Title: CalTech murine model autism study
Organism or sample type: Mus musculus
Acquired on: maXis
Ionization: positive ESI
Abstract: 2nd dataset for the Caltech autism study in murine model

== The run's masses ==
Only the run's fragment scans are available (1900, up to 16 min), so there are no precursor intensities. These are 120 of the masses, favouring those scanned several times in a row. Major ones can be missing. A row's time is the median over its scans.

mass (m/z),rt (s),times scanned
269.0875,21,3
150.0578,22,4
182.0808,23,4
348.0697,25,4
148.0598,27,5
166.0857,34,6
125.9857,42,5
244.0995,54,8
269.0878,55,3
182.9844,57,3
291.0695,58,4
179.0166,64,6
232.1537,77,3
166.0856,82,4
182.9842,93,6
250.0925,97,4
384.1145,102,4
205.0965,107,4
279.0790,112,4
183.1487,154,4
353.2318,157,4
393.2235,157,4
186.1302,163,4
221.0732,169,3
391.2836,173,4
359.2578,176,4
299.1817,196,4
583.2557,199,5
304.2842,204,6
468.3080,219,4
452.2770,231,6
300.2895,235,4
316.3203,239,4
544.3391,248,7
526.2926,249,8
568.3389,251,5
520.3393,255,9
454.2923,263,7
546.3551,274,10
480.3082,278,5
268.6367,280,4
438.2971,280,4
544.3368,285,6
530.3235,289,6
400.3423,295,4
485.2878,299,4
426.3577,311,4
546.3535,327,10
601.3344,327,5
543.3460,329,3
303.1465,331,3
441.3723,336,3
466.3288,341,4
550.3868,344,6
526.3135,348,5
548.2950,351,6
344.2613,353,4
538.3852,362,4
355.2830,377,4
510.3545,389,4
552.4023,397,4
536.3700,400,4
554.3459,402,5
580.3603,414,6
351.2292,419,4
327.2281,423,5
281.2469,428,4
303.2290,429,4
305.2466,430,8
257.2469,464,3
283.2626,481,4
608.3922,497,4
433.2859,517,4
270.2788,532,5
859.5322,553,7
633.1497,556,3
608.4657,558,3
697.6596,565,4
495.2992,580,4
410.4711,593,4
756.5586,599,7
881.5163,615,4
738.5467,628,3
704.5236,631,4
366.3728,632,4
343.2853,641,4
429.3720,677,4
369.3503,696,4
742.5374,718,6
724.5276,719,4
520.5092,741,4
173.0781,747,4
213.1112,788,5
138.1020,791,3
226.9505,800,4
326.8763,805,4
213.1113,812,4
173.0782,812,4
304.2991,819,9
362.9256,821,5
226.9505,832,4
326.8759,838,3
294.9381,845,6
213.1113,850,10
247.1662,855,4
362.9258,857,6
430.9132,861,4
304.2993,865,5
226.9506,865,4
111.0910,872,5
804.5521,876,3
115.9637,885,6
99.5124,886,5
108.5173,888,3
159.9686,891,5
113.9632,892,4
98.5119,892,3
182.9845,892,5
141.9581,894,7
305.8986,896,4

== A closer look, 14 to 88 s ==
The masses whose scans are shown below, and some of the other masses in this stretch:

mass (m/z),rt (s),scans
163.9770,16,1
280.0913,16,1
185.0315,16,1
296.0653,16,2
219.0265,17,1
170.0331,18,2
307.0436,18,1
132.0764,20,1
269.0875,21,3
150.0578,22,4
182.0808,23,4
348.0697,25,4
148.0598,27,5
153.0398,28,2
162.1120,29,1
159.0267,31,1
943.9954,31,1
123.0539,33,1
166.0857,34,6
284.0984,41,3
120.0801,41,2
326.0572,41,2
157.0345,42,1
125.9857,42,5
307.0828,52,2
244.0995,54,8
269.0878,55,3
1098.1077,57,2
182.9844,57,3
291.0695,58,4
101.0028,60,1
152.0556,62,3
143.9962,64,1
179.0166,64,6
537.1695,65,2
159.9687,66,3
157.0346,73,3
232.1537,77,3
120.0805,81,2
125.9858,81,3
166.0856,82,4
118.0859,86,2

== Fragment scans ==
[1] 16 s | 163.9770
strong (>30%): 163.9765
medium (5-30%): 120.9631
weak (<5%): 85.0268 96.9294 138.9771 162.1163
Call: Ion formula probably C4H4Cl2N3+.

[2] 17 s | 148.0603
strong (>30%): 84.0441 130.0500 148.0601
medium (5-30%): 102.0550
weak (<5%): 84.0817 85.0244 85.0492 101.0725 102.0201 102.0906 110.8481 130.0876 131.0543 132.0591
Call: Composition C5H10NO4+; not identified further. Class: Carboxylic acids and derivatives.
Fragment ions: 84.0441 C4H6NO+ (loss of CH2O2 + H2O); 102.0550 C4H8NO2+ (loss of CH2O2); 130.0500 C5H8NO3+ (loss of H2O); 148.0601 C5H10NO4+ (precursor)

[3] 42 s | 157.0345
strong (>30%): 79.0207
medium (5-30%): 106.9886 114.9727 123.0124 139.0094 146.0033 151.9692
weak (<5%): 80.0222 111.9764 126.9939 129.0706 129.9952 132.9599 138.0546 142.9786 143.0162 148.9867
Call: Composition C4H13O2S2+; not identified further.
Fragment ions: 79.0207 C2H7OS+ (loss of C2H6OS)

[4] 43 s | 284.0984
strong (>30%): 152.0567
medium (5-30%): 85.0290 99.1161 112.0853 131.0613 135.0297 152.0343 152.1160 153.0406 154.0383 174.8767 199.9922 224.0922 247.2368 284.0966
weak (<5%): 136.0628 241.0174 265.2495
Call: C10H14N5O5+; most likely C10H13N5O5 as [M+H]+. No structure assigned.
Fragment ions: 85.0290 C4H5O2+; 152.0343 C7H6NO3+; 152.0567 C5H6N5O+; 153.0406 C5H5N4O2+; 284.0966 C10H14N5O5+ (precursor)

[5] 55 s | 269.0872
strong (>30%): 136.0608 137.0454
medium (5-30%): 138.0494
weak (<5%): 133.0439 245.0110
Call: Inosine, O=c1nc[nH]c2c1ncn2C1OC(CO)C(O)C1O; C10H12N4O5, [M+H]+. No standard was run. Class: Purine nucleosides.
Fragment ions: 136.0608 C4H10NO4+; 137.0454 C5H5N4O+ from *n1cnc2c(=O)nc[nH]c21
Chance of each structure for C10H12N4O5 [M+H]+: 91% Inosine, O=c1nc[nH]c2c1ncn2C1OC(CO)C(O)C1O; 9% not listed

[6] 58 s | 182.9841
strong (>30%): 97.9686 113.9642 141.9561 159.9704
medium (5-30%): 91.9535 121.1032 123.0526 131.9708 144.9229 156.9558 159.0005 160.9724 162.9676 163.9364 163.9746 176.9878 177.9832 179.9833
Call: Likely inorganic or metal-containing ion.

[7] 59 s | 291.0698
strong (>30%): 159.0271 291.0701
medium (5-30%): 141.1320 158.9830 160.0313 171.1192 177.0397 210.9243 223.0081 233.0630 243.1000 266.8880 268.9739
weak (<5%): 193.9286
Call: Comes out with scan 5, and together they fit one molecule, C10H12N4O5, as [M+H]+ there and [M+Na]+ here. [M+Na]+ of C10H12N4O5, probably Inosine, O=c1nc[nH]c2c1ncn2C1OC(CO)C(O)C1O. Another ion of the same compound would help confirm this.
Fragment ions: 159.0271 C5H4N4NaO+; 177.0397 C7H5N4O2+; 233.0630 C8H10N4NaO3+ (loss of C2H2O2); 291.0701 C10H12N4NaO5+ (precursor)

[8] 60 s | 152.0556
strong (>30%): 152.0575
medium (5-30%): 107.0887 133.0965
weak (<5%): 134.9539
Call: Composition C5H6N5O+; not identified further. A better scan would help confirm this.

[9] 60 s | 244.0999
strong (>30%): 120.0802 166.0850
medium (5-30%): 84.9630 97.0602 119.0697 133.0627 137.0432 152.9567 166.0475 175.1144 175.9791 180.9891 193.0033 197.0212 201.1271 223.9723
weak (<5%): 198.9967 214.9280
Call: By mass alone: 120.0802 C8H10N+, 119.0697 C5H11O3+. Possible markers: 120.0802 (phenylalanine immonium). Ranked ion formulas (unconfirmed): C11H18NO3S+ 0.08.

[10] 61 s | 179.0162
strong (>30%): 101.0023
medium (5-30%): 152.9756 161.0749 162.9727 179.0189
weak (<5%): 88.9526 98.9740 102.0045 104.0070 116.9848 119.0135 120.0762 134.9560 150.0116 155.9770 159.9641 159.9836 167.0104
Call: Ion formula probably C4H12NaO2S2+. A better scan would help confirm this.
Fragment ions: 101.0023 C2H6NaOS+ (loss of C2H6OS)

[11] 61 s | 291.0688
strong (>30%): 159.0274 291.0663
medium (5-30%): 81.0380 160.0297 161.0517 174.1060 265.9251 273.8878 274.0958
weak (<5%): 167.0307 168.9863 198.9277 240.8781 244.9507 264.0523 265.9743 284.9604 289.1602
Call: Elutes with scan 5, and together they fit one molecule, C10H12N4O5, as [M+H]+ there and [M+Na]+ here. [M+Na]+ of C10H12N4O5, probably Inosine, O=c1nc[nH]c2c1ncn2C1OC(CO)C(O)C1O. Another ion of the same compound would help confirm this.
Fragment ions: 159.0274 C5H4N4NaO+; 291.0663 C10H12N4NaO5+ (precursor)

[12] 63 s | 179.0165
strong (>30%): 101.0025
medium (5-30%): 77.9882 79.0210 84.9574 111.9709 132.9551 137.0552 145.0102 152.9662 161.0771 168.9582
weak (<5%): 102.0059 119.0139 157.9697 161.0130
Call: Ion formula probably C4H12NaO2S2+.
Fragment ions: 79.0210 C2H7OS+ (loss of C2H5NaOS); 101.0025 C2H6NaOS+ (loss of C2H6OS)

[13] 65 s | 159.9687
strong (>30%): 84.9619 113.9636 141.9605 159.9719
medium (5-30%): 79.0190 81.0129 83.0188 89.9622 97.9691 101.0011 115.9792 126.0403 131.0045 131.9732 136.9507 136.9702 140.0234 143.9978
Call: Ion formula probably C4H2NO4S+. A better scan would help confirm this.

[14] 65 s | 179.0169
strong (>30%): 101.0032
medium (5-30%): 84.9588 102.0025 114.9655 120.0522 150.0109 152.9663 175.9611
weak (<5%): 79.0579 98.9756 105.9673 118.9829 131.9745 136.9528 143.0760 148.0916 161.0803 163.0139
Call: Ion formula probably C4H12NaO2S2+. A better scan would help confirm this.
Fragment ions: 101.0032 C2H6NaOS+ (loss of C2H6OS)

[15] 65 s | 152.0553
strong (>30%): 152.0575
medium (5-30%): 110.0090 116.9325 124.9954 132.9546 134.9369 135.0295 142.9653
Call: Composition C5H6N5O+; not identified further. A better scan would help confirm this.

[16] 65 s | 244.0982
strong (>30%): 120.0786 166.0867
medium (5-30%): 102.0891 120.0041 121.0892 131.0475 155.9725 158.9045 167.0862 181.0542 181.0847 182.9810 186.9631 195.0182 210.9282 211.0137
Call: Ranked ion formulas (unconfirmed): C14H14NO3+ 0.45.

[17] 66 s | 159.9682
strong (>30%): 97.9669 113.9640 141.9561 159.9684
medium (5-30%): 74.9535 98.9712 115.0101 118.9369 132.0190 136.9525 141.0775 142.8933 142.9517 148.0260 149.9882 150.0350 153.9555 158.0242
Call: Likely inorganic or metal-containing ion. A better scan would help confirm this.

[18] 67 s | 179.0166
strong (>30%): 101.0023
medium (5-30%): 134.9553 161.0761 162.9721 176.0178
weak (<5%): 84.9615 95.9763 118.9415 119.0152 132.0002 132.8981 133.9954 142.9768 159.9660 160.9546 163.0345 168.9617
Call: Ion formula probably C4H12NaO2S2+. A better scan would help confirm this.
Fragment ions: 101.0023 C2H6NaOS+ (loss of C2H6OS); 134.9553 CH4NaO2S2+ (loss of C3H8)

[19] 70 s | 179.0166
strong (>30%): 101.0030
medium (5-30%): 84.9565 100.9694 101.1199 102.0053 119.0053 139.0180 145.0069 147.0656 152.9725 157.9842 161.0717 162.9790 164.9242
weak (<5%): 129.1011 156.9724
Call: Ion formula probably C4H12NaO2S2+. A better scan would help confirm this.
Fragment ions: 101.0030 C2H6NaOS+ (loss of C2H6OS)

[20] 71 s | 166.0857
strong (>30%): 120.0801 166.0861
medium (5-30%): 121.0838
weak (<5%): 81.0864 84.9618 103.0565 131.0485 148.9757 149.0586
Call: Phenylalanine, NC(Cc1ccccc1)C(=O)O; C9H11NO2, [M+H]+. No standard was run.
Fragment ions: 120.0801 C8H10N+ phenylalanine immonium; 166.0861 C9H12NO2+ (precursor)
Chance of each structure for C9H11NO2 [M+H]+: 93% Phenylalanine, NC(Cc1ccccc1)C(=O)O; 7% not listed

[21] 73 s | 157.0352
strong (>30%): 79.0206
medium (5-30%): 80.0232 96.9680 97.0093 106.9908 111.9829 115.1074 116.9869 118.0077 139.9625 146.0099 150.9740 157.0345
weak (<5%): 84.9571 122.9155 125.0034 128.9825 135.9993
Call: Composition C4H13O2S2+; not identified further. A better scan would help confirm this.
Fragment ions: 79.0206 C2H7OS+ (loss of C2H6OS); 157.0345 C4H13O2S2+ (precursor)

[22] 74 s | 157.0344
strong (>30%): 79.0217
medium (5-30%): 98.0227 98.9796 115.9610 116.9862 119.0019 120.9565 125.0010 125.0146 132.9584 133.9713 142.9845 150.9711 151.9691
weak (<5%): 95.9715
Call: Composition C4H13O2S2+; not identified further. A better scan would help confirm this.
Fragment ions: 79.0217 C2H7OS+ (loss of C2H6OS)

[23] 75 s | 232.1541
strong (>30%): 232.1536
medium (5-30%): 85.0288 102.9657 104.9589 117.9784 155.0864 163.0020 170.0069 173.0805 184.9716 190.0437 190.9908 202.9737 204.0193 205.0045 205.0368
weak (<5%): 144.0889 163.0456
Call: Ion formula probably C11H22NO4+.

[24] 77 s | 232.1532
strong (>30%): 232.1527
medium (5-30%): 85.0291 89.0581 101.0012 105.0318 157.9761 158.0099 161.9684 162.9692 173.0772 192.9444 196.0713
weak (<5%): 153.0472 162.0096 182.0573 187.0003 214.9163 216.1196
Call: Composition C11H22NO4+; not identified further. A better scan would help confirm this.

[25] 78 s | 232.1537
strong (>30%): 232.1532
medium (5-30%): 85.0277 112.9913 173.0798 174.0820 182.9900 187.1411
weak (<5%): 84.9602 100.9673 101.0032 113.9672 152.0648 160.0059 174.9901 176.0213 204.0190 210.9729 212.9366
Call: Composition C11H22NO4+; not identified further.

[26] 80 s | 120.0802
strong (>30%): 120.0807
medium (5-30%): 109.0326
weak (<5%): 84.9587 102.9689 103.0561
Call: Ion formula probably C8H10N+.

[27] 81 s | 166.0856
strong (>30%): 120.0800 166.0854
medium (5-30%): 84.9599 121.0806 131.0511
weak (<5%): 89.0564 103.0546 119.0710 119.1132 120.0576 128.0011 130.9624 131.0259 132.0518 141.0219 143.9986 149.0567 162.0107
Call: [M+H]+ of C9H11NO2, probably Phenylalanine, NC(Cc1ccccc1)C(=O)O. A better scan would help confirm this.
Fragment ions: 103.0546 C8H7+ (loss of CH5NO2); 120.0800 C8H10N+ phenylalanine immonium; 166.0854 C9H12NO2+ (precursor)
Chance of each structure for C9H11NO2 [M+H]+: 79% Phenylalanine, NC(Cc1ccccc1)C(=O)O; 21% not listed

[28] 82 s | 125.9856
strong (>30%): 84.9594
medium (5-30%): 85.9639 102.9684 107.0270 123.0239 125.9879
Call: Likely calcium adduct ion: CaC3H4NO2+.

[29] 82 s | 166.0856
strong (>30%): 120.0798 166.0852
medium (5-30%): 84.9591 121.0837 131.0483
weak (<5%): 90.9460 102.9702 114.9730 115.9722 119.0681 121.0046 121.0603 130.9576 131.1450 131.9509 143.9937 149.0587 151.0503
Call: [M+H]+ of C9H11NO2, probably Phenylalanine, NC(Cc1ccccc1)C(=O)O. Class: Carboxylic acids and derivatives. A better scan would help confirm this.
Fragment ions: 120.0798 C8H10N+ phenylalanine immonium; 131.0483 C9H7O+ (loss of H2O + NH3); 166.0852 C9H12NO2+ (precursor)
Chance of each structure for C9H11NO2 [M+H]+: 82% Phenylalanine, NC(Cc1ccccc1)C(=O)O; 18% not listed

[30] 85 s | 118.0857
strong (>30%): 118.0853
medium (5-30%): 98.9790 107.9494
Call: Ion formula probably C5H12NO2+. A better scan would help confirm this.

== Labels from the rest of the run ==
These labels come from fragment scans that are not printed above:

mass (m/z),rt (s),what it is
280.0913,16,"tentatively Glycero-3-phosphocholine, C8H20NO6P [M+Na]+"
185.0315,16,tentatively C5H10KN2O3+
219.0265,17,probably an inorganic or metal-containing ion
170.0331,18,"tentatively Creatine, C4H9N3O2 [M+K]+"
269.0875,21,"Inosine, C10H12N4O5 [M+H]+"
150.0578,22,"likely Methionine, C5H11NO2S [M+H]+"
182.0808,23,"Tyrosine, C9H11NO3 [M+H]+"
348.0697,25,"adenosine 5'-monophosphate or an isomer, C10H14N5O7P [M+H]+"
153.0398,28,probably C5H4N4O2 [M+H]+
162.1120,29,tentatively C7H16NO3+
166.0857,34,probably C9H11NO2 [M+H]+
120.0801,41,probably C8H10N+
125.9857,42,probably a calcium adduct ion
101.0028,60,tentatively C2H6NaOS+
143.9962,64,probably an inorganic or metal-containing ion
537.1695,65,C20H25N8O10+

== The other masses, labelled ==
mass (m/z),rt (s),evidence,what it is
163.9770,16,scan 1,tentatively C4H4Cl2N3+
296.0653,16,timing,probably [M+K]+ of the molecule that gives 280.0913 (tentatively Glycero-3-phosphocholine)
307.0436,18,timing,probably [M+K]+ of the molecule that gives 269.0875 (Inosine)
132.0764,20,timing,probably [M+H]+ of the molecule that gives 170.0331 (tentatively Creatine)
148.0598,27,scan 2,C5H10NO4+
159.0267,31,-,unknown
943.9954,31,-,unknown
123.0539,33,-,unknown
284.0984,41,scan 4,probably C10H13N5O5 [M+H]+
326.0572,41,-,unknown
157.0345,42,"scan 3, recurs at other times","C4H13O2S2+ (perhaps background, or a peak's tail)"
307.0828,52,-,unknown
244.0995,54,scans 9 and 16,unknown
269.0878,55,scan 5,"Inosine, C10H12N4O5 [M+H]+"
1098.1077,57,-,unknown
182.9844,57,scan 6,probably an inorganic or metal-containing ion
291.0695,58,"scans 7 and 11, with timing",probably [M+Na]+ of the molecule that gives 269.0878 (Inosine)
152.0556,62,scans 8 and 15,probably C5H6N5O+
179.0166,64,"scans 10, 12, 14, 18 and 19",tentatively C4H12NaO2S2+
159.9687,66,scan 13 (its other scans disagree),tentatively C4H2NO4S+
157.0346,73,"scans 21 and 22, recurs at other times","probably C4H13O2S2+ (perhaps background, or a peak's tail)"
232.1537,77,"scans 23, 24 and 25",tentatively C11H22NO4+
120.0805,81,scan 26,tentatively C8H10N+
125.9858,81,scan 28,probably a calcium adduct ion
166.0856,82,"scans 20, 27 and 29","Phenylalanine, C9H11NO2 [M+H]+"
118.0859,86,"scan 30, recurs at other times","tentatively C5H12NO2+ (perhaps background, or a peak's tail)"

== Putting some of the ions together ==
- At 16 s, 2 masses probably come from one molecule, tentatively Glycero-3-phosphocholine (C8H20NO6P): 280.0913 [M+Na]+ and 296.0653 [M+K]+.
- At 18 s, 2 masses probably come from one molecule, tentatively Creatine (C4H9N3O2): 170.0331 [M+K]+ and 132.0764 [M+H]+.
- At 21 s, 2 masses probably come from one molecule, Inosine (C10H12N4O5): 269.0875 [M+H]+ and 307.0436 [M+K]+.
- At 55 s, 2 masses probably come from one molecule, Inosine (C10H12N4O5): 269.0878 [M+H]+ and 291.0695 [M+Na]+.